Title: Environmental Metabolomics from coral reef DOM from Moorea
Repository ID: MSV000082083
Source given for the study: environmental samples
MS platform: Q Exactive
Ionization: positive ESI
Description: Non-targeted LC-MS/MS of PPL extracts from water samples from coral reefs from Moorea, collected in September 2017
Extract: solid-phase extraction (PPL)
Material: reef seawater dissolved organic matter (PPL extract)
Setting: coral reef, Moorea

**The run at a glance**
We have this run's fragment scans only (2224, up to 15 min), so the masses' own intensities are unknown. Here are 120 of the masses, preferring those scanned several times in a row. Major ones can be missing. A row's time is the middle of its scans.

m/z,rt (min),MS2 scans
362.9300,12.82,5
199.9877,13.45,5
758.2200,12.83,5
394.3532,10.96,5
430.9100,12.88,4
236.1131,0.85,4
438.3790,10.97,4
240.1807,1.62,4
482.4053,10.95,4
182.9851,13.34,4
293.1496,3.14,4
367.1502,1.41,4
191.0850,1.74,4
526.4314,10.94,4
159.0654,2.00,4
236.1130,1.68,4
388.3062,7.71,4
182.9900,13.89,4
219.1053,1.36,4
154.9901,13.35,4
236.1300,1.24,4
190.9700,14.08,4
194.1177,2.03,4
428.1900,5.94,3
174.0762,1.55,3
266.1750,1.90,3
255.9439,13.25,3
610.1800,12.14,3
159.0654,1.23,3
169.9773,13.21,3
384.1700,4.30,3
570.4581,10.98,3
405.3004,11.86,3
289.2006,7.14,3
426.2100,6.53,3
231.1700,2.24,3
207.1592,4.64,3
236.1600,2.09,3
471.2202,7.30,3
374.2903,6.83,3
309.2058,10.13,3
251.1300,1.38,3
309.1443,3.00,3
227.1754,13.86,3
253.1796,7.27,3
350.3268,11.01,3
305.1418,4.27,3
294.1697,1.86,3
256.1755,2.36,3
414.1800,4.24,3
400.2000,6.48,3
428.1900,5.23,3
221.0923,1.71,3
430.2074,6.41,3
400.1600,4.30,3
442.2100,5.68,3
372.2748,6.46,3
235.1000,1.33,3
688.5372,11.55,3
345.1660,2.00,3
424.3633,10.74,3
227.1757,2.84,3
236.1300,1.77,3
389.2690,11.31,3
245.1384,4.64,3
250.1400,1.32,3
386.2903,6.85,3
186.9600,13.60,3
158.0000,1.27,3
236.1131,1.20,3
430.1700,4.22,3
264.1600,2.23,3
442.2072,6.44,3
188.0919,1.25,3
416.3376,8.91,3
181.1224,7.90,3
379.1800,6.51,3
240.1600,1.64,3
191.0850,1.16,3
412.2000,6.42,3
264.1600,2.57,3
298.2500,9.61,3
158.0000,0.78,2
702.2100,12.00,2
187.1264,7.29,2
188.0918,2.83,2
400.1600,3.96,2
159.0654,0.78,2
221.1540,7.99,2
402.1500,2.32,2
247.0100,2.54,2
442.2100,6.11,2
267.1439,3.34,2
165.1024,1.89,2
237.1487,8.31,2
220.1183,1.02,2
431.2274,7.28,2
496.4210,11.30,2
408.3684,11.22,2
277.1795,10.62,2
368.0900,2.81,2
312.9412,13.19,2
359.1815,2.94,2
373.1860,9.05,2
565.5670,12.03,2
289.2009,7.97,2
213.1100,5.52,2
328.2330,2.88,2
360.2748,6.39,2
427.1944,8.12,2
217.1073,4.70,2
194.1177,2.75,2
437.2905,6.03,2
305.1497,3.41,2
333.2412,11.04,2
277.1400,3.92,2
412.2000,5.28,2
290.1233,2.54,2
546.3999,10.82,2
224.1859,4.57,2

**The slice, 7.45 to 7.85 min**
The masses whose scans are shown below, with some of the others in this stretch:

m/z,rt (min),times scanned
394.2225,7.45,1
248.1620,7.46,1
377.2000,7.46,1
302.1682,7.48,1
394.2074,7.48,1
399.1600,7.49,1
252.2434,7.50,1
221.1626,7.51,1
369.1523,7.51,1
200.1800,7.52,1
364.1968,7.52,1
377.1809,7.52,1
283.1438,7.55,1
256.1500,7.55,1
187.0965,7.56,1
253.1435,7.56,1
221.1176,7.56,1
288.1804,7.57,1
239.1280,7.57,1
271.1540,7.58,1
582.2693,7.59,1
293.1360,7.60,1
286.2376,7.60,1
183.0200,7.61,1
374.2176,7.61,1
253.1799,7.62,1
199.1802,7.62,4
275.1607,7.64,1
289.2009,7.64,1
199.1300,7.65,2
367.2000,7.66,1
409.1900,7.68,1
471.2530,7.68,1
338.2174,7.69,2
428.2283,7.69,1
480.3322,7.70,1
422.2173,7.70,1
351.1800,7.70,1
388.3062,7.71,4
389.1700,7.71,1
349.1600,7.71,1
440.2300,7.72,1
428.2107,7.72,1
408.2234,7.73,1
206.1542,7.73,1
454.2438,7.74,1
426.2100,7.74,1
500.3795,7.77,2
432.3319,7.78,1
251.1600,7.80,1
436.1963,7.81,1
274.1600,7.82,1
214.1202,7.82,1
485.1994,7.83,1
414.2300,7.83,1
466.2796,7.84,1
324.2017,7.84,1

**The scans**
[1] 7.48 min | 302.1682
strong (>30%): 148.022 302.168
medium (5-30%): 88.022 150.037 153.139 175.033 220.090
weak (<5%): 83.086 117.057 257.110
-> Tentative formulas, best first: C17H24N3S+, score 0.86. The first would be C17H23N3S as [M+H]+. If C17H24N3S+: fragment formulas: 257.110 C15H17N2S+, 220.090 C11H14N3S+, 175.033 C9H7N2S+, 153.139 C9H17N2+, 150.037 C8H8NS+, 148.022 C8H6NS+, 88.022 C3H6NS+.

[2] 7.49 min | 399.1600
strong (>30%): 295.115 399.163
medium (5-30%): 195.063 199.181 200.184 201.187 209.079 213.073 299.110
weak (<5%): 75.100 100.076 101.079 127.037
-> Best ion formula, uncertain: C17H28NaO9+. (p = 0.79).
Peak assignments: 127.037 C4H8NaO3+; 195.063 C8H12NaO4+; 209.079 C9H14NaO4+; 213.073 C8H14NaO5+; 295.115 C13H20NaO6+; 299.110 C12H20NaO7+; 399.163 C17H28NaO9+ precursor

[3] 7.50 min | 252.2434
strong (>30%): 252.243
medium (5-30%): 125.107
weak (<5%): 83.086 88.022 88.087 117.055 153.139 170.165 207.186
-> Tentatively 2,3-dicyclohexyl-1,1-dimethylguanidine, CN(C)C(=NC1CCCCC1)NC1CCCCC1 (C15H29N3, [M+H]+). (p = 0.51). Likely class: Organonitrogen compounds.
Structure candidates for C15H29N3 [M+H]+, most likely first: 2,3-dicyclohexyl-1,1-dimethylguanidine, CN(C)C(=NC1CCCCC1)NC1CCCCC1, p=51%; none of these, p=49%
Peak assignments: 83.086 C6H11+; 125.107 C7H13N2+; 153.139 C9H17N2+; 170.165 C9H20N3+; 207.186 C13H23N2+; 252.243 C15H30N3+ precursor

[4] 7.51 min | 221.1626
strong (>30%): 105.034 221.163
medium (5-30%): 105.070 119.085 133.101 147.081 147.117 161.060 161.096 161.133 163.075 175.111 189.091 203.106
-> Ion formula C11H22N2NaO+; adduct and structure open. Another ion of the same compound would help confirm this.

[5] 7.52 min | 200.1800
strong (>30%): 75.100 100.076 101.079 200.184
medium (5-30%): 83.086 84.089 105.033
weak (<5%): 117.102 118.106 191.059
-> Not annotated.

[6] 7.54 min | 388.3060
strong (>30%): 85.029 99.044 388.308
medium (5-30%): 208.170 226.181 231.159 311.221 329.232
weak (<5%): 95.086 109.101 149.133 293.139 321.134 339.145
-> Level 3: CAR 14:0;O | C21H41NO5 | [M+H]+.
Peak assignments: 85.029 C4H5O2+; 95.086 C7H11+; 99.044 C5H7O2+; 149.133 C11H17+; 208.170 C13H22NO+; 226.181 C13H24NO2+; 231.159 C12H23O4+; 311.221 C18H31O4+; 329.232 C18H33O5+; 388.308 C21H42NO5+ precursor

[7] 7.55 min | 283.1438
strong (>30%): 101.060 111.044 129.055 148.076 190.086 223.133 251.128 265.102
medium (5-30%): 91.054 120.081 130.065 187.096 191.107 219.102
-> C17H19N2O2+; most likely C17H18N2O2 as [M+H]+. No structure assigned. (p = 0.93).
Structure candidates for C17H18N2O2 [M+H]+, most likely first: N-phenyl-3-[(2-phenylacetyl)amino]propanamide, O=C(Cc1ccccc1)NCCC(=O)Nc1ccccc1, p=6%; Nc1ccccc1C(=O)CCNC(=O)Cc1ccccc1 (in silico), p=4%; none of these, p=90%
Peak assignments: 91.054 C7H7+; 101.060 C5H9O2+; 111.044 C6H7O2+; 120.081 C8H10N+; 130.065 C9H8N+; 148.076 C9H10NO+; 190.086 C11H12NO2+; 191.107 C12H15O2+

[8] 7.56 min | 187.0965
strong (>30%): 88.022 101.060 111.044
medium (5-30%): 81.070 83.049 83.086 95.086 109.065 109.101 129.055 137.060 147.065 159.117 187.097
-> Ion formula C9H15O4+; adduct and structure open. (p = 0.99).
Structure candidates for C9H14O4 [M+H]+, most likely first: 6-oxo-6-prop-2-enoxyhexanoic acid, C=CCOC(=O)CCCCC(=O)O, p=12%; 2-methyl-1,4-dioxecane-5,10-dione, CC1COC(=O)CCCCC(=O)O1, p=8%; none of these, p=80%
Peak assignments: 81.070 C6H9+; 83.049 C5H7O+; 83.086 C6H11+; 95.086 C7H11+; 101.060 C5H9O2+; 109.065 C7H9O+; 109.101 C8H13+; 111.044 C6H7O2+; 129.055 C6H9O3+; 137.060 C8H9O2+; 147.065 C6H11O4+; 187.097 C9H15O4+ precursor

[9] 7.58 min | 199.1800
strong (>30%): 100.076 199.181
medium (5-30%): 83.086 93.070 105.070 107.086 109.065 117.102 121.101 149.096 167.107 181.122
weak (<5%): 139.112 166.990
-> C11H23N2O+; most likely C11H22N2O as [M+H]+. No structure assigned. (p = 0.87).
Peak assignments: 83.086 C6H11+; 93.070 C7H9+; 100.076 C5H10NO+; 105.070 C8H9+; 107.086 C8H11+; 109.065 C7H9O+; 117.102 C5H13N2O+; 121.101 C9H13+; 139.112 C9H15O+; 199.181 C11H23N2O+ precursor

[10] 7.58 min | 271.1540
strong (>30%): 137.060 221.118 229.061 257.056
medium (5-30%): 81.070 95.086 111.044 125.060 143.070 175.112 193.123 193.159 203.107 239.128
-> C14H23O5+; most likely C14H22O5 as [M+H]+. No structure assigned. (p = 0.90).
Peak assignments: 81.070 C6H9+; 95.086 C7H11+; 111.044 C6H7O2+; 125.060 C7H9O2+; 137.060 C8H9O2+; 143.070 C7H11O3+; 175.112 C12H15O+; 193.123 C12H17O2+; 193.159 C13H21O+; 203.107 C13H15O2+; 221.118 C13H17O3+; 239.128 C13H19O4+

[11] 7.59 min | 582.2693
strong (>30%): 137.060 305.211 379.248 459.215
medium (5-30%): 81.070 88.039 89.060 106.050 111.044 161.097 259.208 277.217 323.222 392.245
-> Low-mass fragments fit 111.044 C6H7O2+, 106.050 C3H8NO3+, 89.060 C4H9O2+, 88.039 C3H6NO2+, 81.070 C6H9+.

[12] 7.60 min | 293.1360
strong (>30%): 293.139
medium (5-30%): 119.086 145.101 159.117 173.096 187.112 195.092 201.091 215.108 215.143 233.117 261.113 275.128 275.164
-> Comes out with scan 10, and the two masses fit one molecule, C14H22O5, as [M+H]+ there and [M+Na]+ here. Without that clue: Low-mass fragments fit 119.086 C9H11+.

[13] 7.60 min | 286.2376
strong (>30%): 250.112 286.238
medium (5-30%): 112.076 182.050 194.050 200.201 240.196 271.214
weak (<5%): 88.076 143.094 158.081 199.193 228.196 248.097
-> Best ion formula, uncertain: C16H32NO3+. A better scan would help confirm this.

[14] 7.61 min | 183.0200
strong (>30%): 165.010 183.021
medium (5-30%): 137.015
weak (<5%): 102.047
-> C9H8ClO2+; most likely C9H7ClO2 as [M+H]+. No structure assigned. (p = 0.88).
Structure candidates for C9H7ClO2 [M+H]+, most likely first: 4-chlorocinnamic acid, O=C(O)C=Cc1ccc(Cl)cc1, p=28%; 3-(2-chlorophenyl)prop-2-enoic acid, O=C(O)C=Cc1ccccc1Cl, p=6%; 6-chloro-3-methyl-3H-2-benzofuran-1-one, CC1OC(=O)c2cc(Cl)ccc21, p=4%; 3-(3-chlorophenyl)prop-2-enoic acid, O=C(O)C=Cc1cccc(Cl)c1, p=3%; none of these, p=59%
Peak assignments: 137.015 C8H6Cl+; 165.010 C9H6ClO+; 183.021 C9H8ClO2+ precursor

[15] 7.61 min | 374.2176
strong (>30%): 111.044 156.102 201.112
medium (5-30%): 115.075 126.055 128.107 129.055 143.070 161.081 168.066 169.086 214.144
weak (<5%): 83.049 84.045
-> Best ion formula, uncertain: C18H32NO7+. (p = 0.84).
Peak assignments: 83.049 C5H7O+; 84.045 C4H6NO+; 111.044 C6H7O2+; 115.075 C6H11O2+; 126.055 C6H8NO2+; 128.107 C7H14NO+; 129.055 C6H9O3+; 143.070 C7H11O3+; 156.102 C8H14NO2+; 161.081 C7H13O4+; 168.066 C8H10NO3+; 169.086 C9H13O3+; 201.112 C10H17O4+; 214.144 C11H20NO3+

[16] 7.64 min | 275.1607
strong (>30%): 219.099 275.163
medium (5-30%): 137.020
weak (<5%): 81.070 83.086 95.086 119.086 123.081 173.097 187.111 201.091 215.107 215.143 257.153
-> Best ion formula, uncertain: C15H24NaO3+. (p = 0.69).
Peak assignments: 137.020 C5H6NaO3+; 215.143 C15H19O+; 219.099 C11H16NaO3+; 275.163 C15H24NaO3+ precursor

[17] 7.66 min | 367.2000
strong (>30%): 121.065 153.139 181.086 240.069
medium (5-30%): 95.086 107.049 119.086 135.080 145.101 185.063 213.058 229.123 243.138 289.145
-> Low-mass fragments fit 153.139 C9H17N2+, 145.101 C11H13+, 135.080 C9H11O+, 121.065 C8H9O+, 119.086 C9H11+, 107.049 C7H7O+, 95.086 C7H11+.

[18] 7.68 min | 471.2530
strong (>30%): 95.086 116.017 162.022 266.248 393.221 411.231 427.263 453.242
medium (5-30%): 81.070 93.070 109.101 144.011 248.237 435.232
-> Best ion formula, uncertain: C23H39N2O6S+. (p = 0.57).
Peak assignments: 81.070 C6H9+; 93.070 C7H9+; 95.086 C7H11+; 109.101 C8H13+; 116.017 C4H6NOS+; 144.011 C5H6NO2S+; 162.022 C5H8NO3S+; 248.237 C17H30N+; 266.248 C17H32NO+; 393.221 C21H33N2O3S+; 411.231 C21H35N2O4S+; 427.263 C22H39N2O4S+; 435.232 C23H35N2O4S+; 453.242 C23H37N2O5S+

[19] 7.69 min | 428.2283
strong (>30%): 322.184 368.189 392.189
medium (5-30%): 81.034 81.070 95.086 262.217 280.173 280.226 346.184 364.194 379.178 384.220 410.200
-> Ion formula C21H34NO8+; adduct and structure open. A better scan would help confirm this.

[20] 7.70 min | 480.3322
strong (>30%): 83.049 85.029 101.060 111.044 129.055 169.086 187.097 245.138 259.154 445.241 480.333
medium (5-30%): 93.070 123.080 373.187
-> Best ion formula, uncertain: C27H46NO6+. (p = 0.86).
Peak assignments: 83.049 C5H7O+; 85.029 C4H5O2+; 93.070 C7H9+; 101.060 C5H9O2+; 111.044 C6H7O2+; 123.080 C8H11O+; 129.055 C6H9O3+; 169.086 C9H13O3+; 187.097 C9H15O4+; 245.138 C12H21O5+; 259.154 C13H23O5+; 480.333 C27H46NO6+ precursor

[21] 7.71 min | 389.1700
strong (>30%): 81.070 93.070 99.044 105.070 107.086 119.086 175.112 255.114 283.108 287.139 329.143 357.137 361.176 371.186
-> C20H25N2O6+; most likely C20H24N2O6 as [M+H]+. No structure assigned. A better scan would help confirm this. (p = 0.78).
Peak assignments: 81.070 C6H9+; 93.070 C7H9+; 99.044 C5H7O2+; 105.070 C8H9+; 107.086 C8H11+; 119.086 C9H11+; 175.112 C12H15O+; 255.114 C15H15N2O2+; 283.108 C16H15N2O3+; 287.139 C16H19N2O3+; 361.176 C19H25N2O5+

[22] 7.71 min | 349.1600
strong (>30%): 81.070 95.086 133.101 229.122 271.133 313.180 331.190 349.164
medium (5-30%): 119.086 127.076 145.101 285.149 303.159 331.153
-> Probably not a sample metabolite as such: calcium adduct ion, CaC14H31NO4S+. (p = 0.60)

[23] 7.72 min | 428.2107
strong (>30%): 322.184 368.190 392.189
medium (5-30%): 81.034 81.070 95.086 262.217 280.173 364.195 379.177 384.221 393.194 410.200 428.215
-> Best ion formula, uncertain: C21H34NO6S+. (p = 0.79).
Peak assignments: 81.034 C5H5O+; 81.070 C6H9+; 95.086 C7H11+; 262.217 C17H28NO+; 280.173 C16H26NOS+; 322.184 C18H28NO2S+; 364.195 C20H30NO3S+; 368.190 C19H30NO4S+; 384.221 C20H34NO4S+; 392.189 C21H30NO4S+; 410.200 C21H32NO5S+; 428.215 C21H34NO6S+ precursor

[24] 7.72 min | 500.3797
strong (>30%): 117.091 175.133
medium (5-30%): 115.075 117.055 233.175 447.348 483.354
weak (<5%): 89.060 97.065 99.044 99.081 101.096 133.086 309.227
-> Likely PPG (8), CC(O)COC(C)COC(C)COC(C)COC(C)COC(C)COC(C)COC(C)CO (C24H50O9, [M+NH4]+). (p = 0.75).
Structure candidates for C24H50O9 [M+NH4]+, most likely first: PPG (8), CC(O)COC(C)COC(C)COC(C)COC(C)COC(C)COC(C)COC(C)CO, p=75%; OCCCOCCCOCCCOCCCOCCCOCCCOCCCOCCCO, p=5%; CC(O)COC(C)COC(C)COC(C)COCC(C)OCC(C)OCC(C)OCC(C)O, p=4%; none of these, p=16%
Peak assignments: 99.081 C6H11O+; 115.075 C6H11O2+; 117.055 C5H9O3+; 117.091 C6H13O2+; 175.133 C9H19O3+; 233.175 C12H25O4+; 483.354 C24H51O9+

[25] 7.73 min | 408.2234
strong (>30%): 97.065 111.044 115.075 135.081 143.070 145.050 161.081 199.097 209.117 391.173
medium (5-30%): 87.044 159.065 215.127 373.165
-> C18H34NO9+; most likely C18H30O9 as [M+NH4]+. No structure assigned. A better scan would help confirm this. (p = 0.88).
Peak assignments: 87.044 C4H7O2+; 97.065 C6H9O+; 111.044 C6H7O2+; 115.075 C6H11O2+; 135.081 C9H11O+; 143.070 C7H11O3+; 145.050 C6H9O4+; 159.065 C7H11O4+; 161.081 C7H13O4+; 199.097 C10H15O4+; 209.117 C12H17O3+; 215.127 C11H19O4+

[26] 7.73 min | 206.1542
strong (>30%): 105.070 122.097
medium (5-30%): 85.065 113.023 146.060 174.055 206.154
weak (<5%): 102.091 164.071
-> C13H20NO+; most likely C13H19NO as [M+H]+. No structure assigned. (p = 0.97).
Structure candidates for C13H19NO [M+H]+, most likely first: N-(2-phenylethyl)pentanamide, CCCCC(=O)NCCc1ccccc1, p=19%; 3-methyl-n-(2-phenylethyl)butanamide, CC(C)CC(=O)NCCc1ccccc1, p=19%; 2-Methylbutyric acid 2-phenylethylamide, CCC(C)C(=O)NCCc1ccccc1, p=3%; none of these, p=59%
Peak assignments: 85.065 C5H9O+; 102.091 C5H12NO+; 105.070 C8H9+; 122.097 C8H12N+; 206.154 C13H20NO+ precursor

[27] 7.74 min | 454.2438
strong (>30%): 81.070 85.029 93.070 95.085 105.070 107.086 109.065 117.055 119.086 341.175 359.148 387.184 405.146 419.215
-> Best ion formula, uncertain: C23H36NO8+. (p = 0.57).
Peak assignments: 81.070 C6H9+; 85.029 C4H5O2+; 93.070 C7H9+; 95.085 C7H11+; 105.070 C8H9+; 107.086 C8H11+; 109.065 C7H9O+; 117.055 C5H9O3+; 119.086 C9H11+; 341.175 C21H25O4+; 359.148 C20H23O6+

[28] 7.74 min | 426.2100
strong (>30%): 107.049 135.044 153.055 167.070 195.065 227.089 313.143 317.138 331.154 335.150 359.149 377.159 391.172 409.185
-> Neutral losses: H2O + NH3 to 391.172. Low-mass fragments fit 153.055 C8H9O3+, 107.049 C7H7O+. Tentative formulas, best first: C19H33NNaO8+, score 0.41.

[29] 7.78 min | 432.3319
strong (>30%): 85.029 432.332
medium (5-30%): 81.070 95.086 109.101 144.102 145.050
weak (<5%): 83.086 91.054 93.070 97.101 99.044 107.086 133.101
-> [M+H]+ of CAR 16:0;O2, C23H45NO6 (rule-based lipid annotation). The places of the oxygens and of any double bond are not determined.
Peak assignments: 81.070 C6H9+; 85.029 C4H5O2+; 95.086 C7H11+; 97.101 C7H13+; 107.086 C8H11+; 109.101 C8H13+; 144.102 C7H14NO2+; 145.050 C6H9O4+; 432.332 C23H46NO6+ precursor

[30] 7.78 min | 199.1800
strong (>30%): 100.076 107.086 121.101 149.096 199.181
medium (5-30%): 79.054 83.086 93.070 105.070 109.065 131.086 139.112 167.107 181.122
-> C11H23N2O+; most likely C11H22N2O as [M+H]+. No structure assigned. (p = 0.87).
Peak assignments: 79.054 C6H7+; 83.086 C6H11+; 93.070 C7H9+; 100.076 C5H10NO+; 105.070 C8H9+; 107.086 C8H11+; 109.065 C7H9O+; 121.101 C9H13+; 139.112 C9H15O+; 199.181 C11H23N2O+ precursor

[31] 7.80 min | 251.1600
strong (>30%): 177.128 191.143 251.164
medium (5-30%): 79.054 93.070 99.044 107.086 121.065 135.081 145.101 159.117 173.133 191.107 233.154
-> Low-mass fragments fit 99.044 C5H7O2+.

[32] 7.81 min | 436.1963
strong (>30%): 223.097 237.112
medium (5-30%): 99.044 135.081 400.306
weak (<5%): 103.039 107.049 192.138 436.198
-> C22H30NO8+; most likely C22H26O8 as [M+NH4]+. No structure assigned. (p = 0.97).
Structure candidates for C22H26O8 [M+NH4]+, most likely first: COC(=O)C(O)COc1ccc(C(C)(C)c2ccc(OCC(O)C(=O)O)cc2)cc1 (in silico), p=16%; COC(COc1ccc(C(C)(C)c2ccc(OCC(O)C(=O)O)cc2)cc1)C(=O)O (in silico), p=3%; none of these, p=81%
Peak assignments: 99.044 C5H7O2+; 135.081 C9H11O+; 223.097 C12H15O4+; 237.112 C13H17O4+; 436.198 C22H30NO8+ precursor

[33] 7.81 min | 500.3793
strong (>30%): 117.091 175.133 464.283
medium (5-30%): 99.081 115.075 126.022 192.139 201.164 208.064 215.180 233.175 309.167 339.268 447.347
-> Likely PPG (8), CC(O)COC(C)COC(C)COC(C)COC(C)COC(C)COC(C)COC(C)CO or a close isomer (C24H50O9, [M+NH4]+). (p = 0.81).
Structure candidates for C24H50O9 [M+NH4]+, most likely first: PPG (8), CC(O)COC(C)COC(C)COC(C)COC(C)COC(C)COC(C)COC(C)CO, p=21%; none of these, p=79%
Peak assignments: 99.081 C6H11O+; 115.075 C6H11O2+; 117.091 C6H13O2+; 175.133 C9H19O3+; 192.139 C12H18NO+; 201.164 C15H21+; 215.180 C16H23+; 233.175 C12H25O4+

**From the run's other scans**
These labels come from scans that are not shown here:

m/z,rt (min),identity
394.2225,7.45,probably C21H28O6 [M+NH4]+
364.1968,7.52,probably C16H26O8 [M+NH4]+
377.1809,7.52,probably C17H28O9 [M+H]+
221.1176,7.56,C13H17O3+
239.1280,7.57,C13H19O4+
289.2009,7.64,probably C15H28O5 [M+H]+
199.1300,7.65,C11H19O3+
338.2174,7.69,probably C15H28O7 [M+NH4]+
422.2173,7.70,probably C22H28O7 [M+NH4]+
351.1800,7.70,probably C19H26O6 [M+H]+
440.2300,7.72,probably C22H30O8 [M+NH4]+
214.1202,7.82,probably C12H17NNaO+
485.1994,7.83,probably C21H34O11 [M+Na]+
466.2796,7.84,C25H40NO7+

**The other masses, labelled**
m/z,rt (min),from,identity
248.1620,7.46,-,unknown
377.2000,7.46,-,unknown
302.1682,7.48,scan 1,unknown
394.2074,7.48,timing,probably [M+NH4]+ of the molecule that gives 377.1809 (C17H28O9)
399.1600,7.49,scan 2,tentatively C17H28NaO9+
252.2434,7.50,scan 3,"tentatively 2,3-dicyclohexyl-1,1-dimethylguanidine, C15H29N3 [M+H]+, usually a lab contaminant"
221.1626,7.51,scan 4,probably C11H22N2NaO+
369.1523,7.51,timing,probably [M+Na]+ of the molecule that gives 364.1968 (C16H26O8)
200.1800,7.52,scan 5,unknown
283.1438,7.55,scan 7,probably C17H18N2O2 [M+H]+
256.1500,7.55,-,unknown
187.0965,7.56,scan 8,C9H15O4+
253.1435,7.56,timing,probably [M+H-H2O]+ of the molecule that gives 271.1540 (C14H22O5)
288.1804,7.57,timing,probably [M+NH4]+ of the molecule that gives 271.1540 (C14H22O5)
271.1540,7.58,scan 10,probably C14H22O5 [M+H]+
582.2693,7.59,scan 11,unknown
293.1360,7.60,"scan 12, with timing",probably [M+Na]+ of the molecule that gives 271.1540 (C14H22O5)
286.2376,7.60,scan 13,tentatively C16H32NO3+
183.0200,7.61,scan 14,probably C9H7ClO2 [M+H]+
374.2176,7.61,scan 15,tentatively C18H32NO7+
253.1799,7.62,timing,probably [M+H-2H2O]+ of the molecule that gives 289.2009 (C15H28O5)
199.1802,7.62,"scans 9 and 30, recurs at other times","probably C11H22N2O [M+H]+ (perhaps background, or a peak's tail)"
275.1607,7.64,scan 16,tentatively C15H24NaO3+
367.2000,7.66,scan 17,unknown
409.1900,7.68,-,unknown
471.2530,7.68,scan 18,tentatively C23H39N2O6S+
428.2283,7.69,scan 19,probably C21H34NO8+
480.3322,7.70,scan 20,tentatively C27H46NO6+
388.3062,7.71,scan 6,"CAR 14:0;O, C21H41NO5 [M+H]+"
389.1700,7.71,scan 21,probably C20H24N2O6 [M+H]+
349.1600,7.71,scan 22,probably a calcium adduct ion
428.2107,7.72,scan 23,tentatively C21H34NO6S+
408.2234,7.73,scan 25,probably C18H30O9 [M+NH4]+
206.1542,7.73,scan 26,probably C13H19NO [M+H]+
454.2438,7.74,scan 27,tentatively C23H36NO8+
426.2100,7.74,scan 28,unknown
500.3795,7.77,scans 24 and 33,"likely PPG (8), C24H50O9 [M+NH4]+, usually a lab contaminant"
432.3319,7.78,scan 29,"CAR 16:0;O2, C23H45NO6 [M+H]+"
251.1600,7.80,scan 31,unknown
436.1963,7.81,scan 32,probably C22H26O8 [M+NH4]+
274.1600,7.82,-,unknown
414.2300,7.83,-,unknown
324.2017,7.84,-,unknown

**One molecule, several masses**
- At 7.52 min, 2 masses probably come from one molecule, C16H26O8: 364.1968 [M+NH4]+ and 369.1523 [M+Na]+.
- At 7.52 min, 2 masses probably come from one molecule, C17H28O9: 377.1809 [M+H]+ and 394.2074 [M+NH4]+.
- At 7.58 min, 4 masses probably come from one molecule, C14H22O5: 271.1540 [M+H]+, 293.1360 [M+Na]+, 288.1804 [M+NH4]+ and 253.1435 [M+H-H2O]+.
- At 7.64 min, 2 masses probably come from one molecule, C15H28O5: 289.2009 [M+H]+ and 253.1799 [M+H-2H2O]+.